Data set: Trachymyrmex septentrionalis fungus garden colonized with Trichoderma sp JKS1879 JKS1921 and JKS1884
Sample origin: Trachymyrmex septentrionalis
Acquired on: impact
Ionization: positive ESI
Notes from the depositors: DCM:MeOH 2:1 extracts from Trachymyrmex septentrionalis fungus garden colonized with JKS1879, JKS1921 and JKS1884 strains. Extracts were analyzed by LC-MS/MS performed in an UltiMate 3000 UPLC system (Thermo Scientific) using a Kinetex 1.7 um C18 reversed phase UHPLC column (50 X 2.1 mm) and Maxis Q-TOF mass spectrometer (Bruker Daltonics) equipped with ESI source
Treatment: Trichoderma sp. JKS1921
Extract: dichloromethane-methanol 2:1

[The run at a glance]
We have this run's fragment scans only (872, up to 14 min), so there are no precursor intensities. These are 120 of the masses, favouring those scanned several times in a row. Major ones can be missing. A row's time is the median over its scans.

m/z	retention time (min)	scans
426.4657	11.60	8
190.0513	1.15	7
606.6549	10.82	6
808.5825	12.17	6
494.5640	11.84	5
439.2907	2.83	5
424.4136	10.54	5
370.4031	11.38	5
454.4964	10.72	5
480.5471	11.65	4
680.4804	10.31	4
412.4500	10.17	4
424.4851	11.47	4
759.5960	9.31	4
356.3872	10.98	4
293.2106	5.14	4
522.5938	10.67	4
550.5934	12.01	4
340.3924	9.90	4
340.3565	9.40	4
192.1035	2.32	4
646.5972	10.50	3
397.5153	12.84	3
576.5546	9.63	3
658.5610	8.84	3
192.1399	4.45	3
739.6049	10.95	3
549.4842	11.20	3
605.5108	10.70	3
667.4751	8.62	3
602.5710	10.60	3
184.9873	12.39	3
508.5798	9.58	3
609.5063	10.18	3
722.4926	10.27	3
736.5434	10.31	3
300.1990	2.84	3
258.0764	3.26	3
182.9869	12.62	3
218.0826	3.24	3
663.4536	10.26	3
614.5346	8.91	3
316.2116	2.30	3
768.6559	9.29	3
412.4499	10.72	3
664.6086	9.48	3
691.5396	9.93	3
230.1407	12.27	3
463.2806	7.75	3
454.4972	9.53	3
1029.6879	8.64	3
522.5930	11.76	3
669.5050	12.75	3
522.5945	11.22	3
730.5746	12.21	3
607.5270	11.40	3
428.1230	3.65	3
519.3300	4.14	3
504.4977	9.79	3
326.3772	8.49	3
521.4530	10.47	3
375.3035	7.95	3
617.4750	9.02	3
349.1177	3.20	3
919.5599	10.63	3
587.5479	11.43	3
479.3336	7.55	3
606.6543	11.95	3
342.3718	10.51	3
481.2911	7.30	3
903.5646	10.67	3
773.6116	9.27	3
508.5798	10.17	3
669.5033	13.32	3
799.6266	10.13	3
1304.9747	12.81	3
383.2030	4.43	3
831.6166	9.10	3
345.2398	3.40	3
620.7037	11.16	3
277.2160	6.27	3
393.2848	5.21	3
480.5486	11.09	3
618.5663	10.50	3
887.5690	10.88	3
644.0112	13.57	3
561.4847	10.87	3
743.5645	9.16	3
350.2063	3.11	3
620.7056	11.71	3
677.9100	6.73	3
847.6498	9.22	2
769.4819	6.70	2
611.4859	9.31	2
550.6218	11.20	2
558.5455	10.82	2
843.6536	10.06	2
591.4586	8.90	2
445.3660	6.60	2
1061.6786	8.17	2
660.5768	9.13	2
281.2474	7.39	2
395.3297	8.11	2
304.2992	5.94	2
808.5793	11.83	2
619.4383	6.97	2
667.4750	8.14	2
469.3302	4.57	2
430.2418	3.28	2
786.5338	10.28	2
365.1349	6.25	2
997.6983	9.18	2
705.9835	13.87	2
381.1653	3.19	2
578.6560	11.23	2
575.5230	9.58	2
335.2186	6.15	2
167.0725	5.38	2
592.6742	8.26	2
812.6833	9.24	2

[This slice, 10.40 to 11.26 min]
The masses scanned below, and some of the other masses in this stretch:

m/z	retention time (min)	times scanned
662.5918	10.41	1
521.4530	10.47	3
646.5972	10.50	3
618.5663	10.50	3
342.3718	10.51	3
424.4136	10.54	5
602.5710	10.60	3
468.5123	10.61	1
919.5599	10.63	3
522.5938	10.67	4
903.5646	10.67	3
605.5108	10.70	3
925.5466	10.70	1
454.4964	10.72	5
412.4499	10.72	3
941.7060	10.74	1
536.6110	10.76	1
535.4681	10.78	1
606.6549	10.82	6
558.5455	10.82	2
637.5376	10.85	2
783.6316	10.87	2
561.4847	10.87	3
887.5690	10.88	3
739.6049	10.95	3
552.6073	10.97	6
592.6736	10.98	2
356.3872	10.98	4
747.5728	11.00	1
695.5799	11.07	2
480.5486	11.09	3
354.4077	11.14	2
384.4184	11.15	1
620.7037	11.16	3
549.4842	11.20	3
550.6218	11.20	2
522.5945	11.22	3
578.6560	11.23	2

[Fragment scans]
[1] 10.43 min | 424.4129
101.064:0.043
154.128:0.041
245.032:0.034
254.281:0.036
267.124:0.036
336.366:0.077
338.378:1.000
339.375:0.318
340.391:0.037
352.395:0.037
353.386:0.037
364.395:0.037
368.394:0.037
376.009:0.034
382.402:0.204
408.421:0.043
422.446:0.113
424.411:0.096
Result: Best ion formula, uncertain: C27H54NO2+. A better scan would help confirm this. (p = 0.82).
Peak formulas, by exact mass:
336.366 C23H46N+ (loss of C4H8O2)
338.378 C23H48N+ (loss of C4H6O2)

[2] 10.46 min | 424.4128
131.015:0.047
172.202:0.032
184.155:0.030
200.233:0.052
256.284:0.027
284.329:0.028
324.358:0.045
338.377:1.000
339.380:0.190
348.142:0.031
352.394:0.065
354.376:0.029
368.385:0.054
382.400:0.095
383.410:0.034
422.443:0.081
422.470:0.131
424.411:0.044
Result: Best ion formula, uncertain: C27H54NO2+. A better scan would help confirm this.

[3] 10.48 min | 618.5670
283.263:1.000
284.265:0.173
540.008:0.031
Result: Ranked ion formulas (unconfirmed): C36H76NO6+ 0.39.

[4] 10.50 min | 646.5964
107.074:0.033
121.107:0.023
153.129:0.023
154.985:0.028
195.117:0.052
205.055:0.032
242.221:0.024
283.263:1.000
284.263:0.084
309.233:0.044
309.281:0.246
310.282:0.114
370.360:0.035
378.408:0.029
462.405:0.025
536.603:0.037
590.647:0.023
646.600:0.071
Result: Ranked ion formulas (unconfirmed): C38H80NO6+ 0.53. The first would be C38H76O6 as [M+NH4]+. If C38H80NO6+: fragments: 309.281 C20H37O2+, 283.263 C18H35O2+.

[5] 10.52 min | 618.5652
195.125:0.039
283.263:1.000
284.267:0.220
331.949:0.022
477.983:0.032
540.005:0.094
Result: Ranked ion formulas (unconfirmed): C36H76NO6+ 0.18.

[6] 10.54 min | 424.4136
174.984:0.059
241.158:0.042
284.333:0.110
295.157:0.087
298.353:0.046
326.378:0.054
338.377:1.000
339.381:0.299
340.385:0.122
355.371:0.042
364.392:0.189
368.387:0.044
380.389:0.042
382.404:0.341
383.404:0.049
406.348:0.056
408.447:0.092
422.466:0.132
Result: Best ion formula, uncertain: C27H54NO2+. A better scan would help confirm this.

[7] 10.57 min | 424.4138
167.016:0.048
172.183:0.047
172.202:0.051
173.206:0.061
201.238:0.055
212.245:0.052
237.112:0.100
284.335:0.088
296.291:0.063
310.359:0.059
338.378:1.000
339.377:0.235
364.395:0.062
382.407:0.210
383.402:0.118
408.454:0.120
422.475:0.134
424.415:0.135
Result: Best ion formula, uncertain: C27H54NO2+. A better scan would help confirm this. (p = 0.79).
Peak formulas, by exact mass:
338.378 C23H48N+ (loss of C4H6O2)
364.395 C25H50N+ (loss of C2H4O2)
382.407 C25H52NO+ (loss of C2H2O)
424.415 C27H54NO2+ (precursor)

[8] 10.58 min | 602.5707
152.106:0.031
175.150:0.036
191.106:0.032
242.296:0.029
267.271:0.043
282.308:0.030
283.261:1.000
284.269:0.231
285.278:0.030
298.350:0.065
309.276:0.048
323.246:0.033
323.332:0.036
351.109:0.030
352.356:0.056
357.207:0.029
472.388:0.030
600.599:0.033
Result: Best ion formula, uncertain: C36H76NO5+. A better scan would help confirm this.

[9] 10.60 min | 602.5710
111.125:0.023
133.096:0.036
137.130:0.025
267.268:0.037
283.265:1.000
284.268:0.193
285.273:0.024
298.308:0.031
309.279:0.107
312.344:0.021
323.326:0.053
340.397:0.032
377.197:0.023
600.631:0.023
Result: Ion C36H76NO5+, likely [M+NH4]+ of C36H72O5; structure open. A better scan would help confirm this. (p = 0.74).
Peak formulas, by exact mass:
283.265 C18H35O2+
309.279 C20H37O2+
Possible structures for C36H72O5 [M+NH4]+ (probability):
0.35 2-[2-(2-tetradecoxyethoxy)ethoxy]ethyl hexadecanoate, CCCCCCCCCCCCCCCC(=O)OCCOCCOCCOCCCCCCCCCCCCCC
0.11 9,10-dihydroxyoctadecyl 12-hydroxyoctadecanoate, CCCCCCCCC(O)C(O)CCCCCCCCOC(=O)CCCCCCCCCCC(O)CCCCCC
0.54 not listed

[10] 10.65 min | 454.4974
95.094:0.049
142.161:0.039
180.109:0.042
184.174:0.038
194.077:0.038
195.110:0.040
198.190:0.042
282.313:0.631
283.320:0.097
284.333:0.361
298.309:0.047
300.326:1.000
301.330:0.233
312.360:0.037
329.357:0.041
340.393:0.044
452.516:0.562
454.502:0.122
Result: Best ion formula, uncertain: C30H64NO+. A better scan would help confirm this.

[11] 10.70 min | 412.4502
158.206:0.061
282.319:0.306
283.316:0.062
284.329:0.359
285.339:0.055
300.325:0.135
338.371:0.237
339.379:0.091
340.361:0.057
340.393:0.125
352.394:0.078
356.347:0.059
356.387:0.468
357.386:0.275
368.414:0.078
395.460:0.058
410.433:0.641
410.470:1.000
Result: Best ion formula, uncertain: C27H58NO+. A better scan would help confirm this.

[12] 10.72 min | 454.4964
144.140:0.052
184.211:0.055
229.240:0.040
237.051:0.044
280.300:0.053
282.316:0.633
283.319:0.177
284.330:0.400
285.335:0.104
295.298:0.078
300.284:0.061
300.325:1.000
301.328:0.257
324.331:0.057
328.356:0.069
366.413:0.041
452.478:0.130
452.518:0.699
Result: Best ion formula, uncertain: C30H64NO+. A better scan would help confirm this.

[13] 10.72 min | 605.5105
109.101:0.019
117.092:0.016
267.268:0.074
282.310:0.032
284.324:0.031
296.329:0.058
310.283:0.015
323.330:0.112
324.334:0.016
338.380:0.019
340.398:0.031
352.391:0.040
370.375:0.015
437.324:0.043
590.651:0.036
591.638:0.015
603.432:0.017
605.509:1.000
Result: Fragments with one fitting formula: 117.092 C6H13O2+, 109.101 C8H13+.

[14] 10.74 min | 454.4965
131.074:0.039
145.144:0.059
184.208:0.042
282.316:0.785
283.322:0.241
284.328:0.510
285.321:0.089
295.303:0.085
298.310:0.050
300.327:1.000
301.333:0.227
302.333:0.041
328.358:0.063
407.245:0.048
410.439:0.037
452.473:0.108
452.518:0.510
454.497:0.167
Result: Best ion formula, uncertain: C30H64NO+. A better scan would help confirm this. (p = 0.78).
Peak formulas, by exact mass:
184.208 C12H26N+
282.316 C19H40N+
300.327 C19H42NO+
328.358 C21H46NO+
454.497 C30H64NO+ (precursor)

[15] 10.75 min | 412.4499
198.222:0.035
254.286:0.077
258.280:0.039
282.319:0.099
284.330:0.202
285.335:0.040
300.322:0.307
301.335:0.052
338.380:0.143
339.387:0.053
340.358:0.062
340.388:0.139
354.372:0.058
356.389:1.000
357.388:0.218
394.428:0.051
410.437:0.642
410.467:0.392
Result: Best ion formula, uncertain: C27H58NO+. A better scan would help confirm this.

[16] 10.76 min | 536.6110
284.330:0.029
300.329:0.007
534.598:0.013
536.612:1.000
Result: Ion C37H78N+, likely [M]+ of C37H78N; structure open.

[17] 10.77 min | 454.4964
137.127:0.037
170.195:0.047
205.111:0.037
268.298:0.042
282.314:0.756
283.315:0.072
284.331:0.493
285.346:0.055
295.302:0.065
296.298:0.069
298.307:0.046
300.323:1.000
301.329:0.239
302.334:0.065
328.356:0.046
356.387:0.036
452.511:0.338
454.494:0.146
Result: Best ion formula, uncertain: C30H64NO+. A better scan would help confirm this. Much of the strong signal is not assigned to this ion.

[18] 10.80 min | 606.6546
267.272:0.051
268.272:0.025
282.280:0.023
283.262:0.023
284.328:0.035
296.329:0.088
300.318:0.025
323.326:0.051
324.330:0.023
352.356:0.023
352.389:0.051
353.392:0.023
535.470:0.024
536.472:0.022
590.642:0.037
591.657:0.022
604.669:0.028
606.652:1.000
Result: No annotation.

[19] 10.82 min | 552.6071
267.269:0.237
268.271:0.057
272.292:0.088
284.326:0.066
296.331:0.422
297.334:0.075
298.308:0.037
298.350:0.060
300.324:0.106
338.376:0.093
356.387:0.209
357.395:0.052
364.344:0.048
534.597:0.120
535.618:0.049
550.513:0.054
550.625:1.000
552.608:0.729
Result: Best ion formula, uncertain: C37H78NO+.

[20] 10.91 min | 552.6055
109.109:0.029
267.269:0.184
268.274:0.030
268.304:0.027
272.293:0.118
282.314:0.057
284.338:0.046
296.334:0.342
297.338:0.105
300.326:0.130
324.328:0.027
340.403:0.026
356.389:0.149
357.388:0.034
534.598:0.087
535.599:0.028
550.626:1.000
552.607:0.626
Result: Best ion formula, uncertain: C37H78NO+.

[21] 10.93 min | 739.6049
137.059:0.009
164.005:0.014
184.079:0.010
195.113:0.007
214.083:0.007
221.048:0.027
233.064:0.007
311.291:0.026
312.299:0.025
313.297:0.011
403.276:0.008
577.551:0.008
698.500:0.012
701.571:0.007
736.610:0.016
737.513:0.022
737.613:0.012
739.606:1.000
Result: Unknown.

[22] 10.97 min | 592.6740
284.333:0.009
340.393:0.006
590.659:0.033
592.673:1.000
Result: Ion formula C41H86N+; adduct and structure open.

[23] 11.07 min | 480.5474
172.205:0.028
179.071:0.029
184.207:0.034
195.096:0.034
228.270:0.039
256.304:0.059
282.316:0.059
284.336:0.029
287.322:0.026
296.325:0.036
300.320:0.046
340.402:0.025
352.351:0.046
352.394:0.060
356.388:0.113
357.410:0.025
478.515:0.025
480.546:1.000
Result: No annotation.

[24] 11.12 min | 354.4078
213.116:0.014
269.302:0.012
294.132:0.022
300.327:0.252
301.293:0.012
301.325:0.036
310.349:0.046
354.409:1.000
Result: Best ion formula, uncertain: C24H52N+. A better scan would help confirm this.

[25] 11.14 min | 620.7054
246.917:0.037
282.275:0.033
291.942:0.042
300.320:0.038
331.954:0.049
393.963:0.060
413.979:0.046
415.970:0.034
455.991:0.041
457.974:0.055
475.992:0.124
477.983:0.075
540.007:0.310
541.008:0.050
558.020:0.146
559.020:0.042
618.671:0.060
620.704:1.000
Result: Likely inorganic or metal-containing ion. A better scan would help confirm this. (p = 0.77)

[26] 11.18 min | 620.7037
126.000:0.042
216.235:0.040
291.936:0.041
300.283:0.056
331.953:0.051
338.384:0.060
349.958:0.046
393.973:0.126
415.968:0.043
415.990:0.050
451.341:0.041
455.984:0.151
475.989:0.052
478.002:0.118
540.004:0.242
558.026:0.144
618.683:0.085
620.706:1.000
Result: Likely inorganic or metal-containing ion. A better scan would help confirm this. (p = 0.68)

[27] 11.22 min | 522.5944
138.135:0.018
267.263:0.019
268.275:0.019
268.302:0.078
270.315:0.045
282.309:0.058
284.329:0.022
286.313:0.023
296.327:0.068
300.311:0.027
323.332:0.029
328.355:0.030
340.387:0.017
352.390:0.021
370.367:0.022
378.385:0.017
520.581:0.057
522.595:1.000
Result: Best ion formula, uncertain: C36H76N+.

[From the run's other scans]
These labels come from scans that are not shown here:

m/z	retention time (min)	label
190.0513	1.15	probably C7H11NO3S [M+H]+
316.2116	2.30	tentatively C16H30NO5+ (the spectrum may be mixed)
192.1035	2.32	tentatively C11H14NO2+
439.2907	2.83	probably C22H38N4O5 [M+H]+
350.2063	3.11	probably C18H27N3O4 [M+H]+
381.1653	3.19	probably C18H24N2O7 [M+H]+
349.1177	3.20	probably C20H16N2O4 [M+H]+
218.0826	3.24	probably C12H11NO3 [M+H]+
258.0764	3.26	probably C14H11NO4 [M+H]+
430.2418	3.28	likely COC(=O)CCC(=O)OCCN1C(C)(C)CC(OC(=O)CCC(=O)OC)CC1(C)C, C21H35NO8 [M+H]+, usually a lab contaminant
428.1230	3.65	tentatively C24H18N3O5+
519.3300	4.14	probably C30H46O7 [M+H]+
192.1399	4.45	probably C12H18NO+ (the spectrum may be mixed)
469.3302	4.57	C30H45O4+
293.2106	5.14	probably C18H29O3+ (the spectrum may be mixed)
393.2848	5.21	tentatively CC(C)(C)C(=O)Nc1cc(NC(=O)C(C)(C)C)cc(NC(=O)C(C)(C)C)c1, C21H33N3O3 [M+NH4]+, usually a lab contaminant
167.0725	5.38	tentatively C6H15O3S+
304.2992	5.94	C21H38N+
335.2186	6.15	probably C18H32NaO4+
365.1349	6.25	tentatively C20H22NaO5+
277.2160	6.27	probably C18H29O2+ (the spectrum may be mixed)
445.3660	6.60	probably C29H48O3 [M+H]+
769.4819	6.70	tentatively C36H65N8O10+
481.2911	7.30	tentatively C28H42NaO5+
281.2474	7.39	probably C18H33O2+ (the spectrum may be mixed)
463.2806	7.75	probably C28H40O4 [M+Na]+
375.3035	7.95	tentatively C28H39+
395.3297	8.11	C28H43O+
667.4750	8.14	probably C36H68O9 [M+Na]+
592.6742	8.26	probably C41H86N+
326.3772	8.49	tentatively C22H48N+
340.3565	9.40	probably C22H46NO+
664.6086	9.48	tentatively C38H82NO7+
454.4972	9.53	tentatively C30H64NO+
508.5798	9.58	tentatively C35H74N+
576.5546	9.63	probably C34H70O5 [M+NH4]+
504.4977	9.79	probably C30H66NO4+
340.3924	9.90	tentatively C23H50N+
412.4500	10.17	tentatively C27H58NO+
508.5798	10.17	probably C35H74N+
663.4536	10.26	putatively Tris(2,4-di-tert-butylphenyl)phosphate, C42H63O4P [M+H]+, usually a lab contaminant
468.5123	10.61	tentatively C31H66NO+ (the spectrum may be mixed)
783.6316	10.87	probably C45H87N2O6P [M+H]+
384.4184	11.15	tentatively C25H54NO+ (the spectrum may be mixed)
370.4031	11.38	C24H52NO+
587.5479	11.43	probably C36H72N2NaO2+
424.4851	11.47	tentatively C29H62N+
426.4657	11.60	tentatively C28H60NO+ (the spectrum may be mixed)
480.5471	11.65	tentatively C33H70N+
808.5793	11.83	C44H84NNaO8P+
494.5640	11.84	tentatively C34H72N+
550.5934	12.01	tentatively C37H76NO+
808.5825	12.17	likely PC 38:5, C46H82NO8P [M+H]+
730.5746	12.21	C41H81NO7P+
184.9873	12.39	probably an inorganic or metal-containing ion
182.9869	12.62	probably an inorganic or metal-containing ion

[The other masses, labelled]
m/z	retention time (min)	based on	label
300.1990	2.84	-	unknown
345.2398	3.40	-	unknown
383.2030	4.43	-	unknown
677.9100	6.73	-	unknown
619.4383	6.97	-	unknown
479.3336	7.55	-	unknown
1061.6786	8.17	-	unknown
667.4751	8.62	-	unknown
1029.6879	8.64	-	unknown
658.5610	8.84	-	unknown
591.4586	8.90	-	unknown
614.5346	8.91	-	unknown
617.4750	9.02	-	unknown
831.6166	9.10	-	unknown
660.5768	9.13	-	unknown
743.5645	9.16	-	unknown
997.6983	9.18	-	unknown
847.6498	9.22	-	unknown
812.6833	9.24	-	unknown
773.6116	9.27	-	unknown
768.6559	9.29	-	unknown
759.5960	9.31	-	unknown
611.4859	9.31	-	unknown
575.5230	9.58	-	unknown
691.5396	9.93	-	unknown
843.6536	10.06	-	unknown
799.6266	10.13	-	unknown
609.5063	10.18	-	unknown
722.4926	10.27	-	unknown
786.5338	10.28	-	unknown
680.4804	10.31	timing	probably [M+NH4]+ of the molecule that gives 663.4536 (putatively Tris(2,4-di-tert-butylphenyl)phosphate), usually a lab contaminant
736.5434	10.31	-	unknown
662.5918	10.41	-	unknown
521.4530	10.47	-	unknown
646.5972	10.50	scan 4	unknown
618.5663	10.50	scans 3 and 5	unknown
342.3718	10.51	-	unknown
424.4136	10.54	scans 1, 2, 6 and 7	tentatively C27H54NO2+
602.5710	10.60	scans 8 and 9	probably C36H72O5 [M+NH4]+
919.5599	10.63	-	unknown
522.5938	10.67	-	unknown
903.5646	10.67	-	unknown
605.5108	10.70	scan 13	unknown
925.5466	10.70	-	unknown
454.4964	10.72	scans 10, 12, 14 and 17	tentatively C30H64NO+
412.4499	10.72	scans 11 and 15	tentatively C27H58NO+
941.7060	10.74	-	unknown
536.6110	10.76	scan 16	probably C37H78N [M]+
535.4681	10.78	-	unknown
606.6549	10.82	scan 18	unknown
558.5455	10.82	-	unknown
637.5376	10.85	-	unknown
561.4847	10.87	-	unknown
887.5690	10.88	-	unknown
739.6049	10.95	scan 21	unknown
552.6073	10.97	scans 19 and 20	tentatively C37H78NO+
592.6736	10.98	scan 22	probably C41H86N+
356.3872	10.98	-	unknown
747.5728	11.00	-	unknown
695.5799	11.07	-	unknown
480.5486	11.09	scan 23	unknown
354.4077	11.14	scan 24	tentatively C24H52N+
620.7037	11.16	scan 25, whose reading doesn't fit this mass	unknown
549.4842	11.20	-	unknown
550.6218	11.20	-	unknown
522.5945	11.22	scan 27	tentatively C36H76N+
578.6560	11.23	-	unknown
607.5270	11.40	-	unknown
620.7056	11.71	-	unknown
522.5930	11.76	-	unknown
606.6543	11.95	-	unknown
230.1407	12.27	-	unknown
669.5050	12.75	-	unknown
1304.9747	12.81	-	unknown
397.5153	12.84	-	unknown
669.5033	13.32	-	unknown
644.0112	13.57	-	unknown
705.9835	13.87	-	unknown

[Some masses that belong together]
- At 10.26 min, 2 masses probably come from one molecule, putatively Tris(2,4-di-tert-butylphenyl)phosphate (C42H63O4P), usually a lab contaminant: 663.4536 [M+H]+ and 680.4804 [M+NH4]+.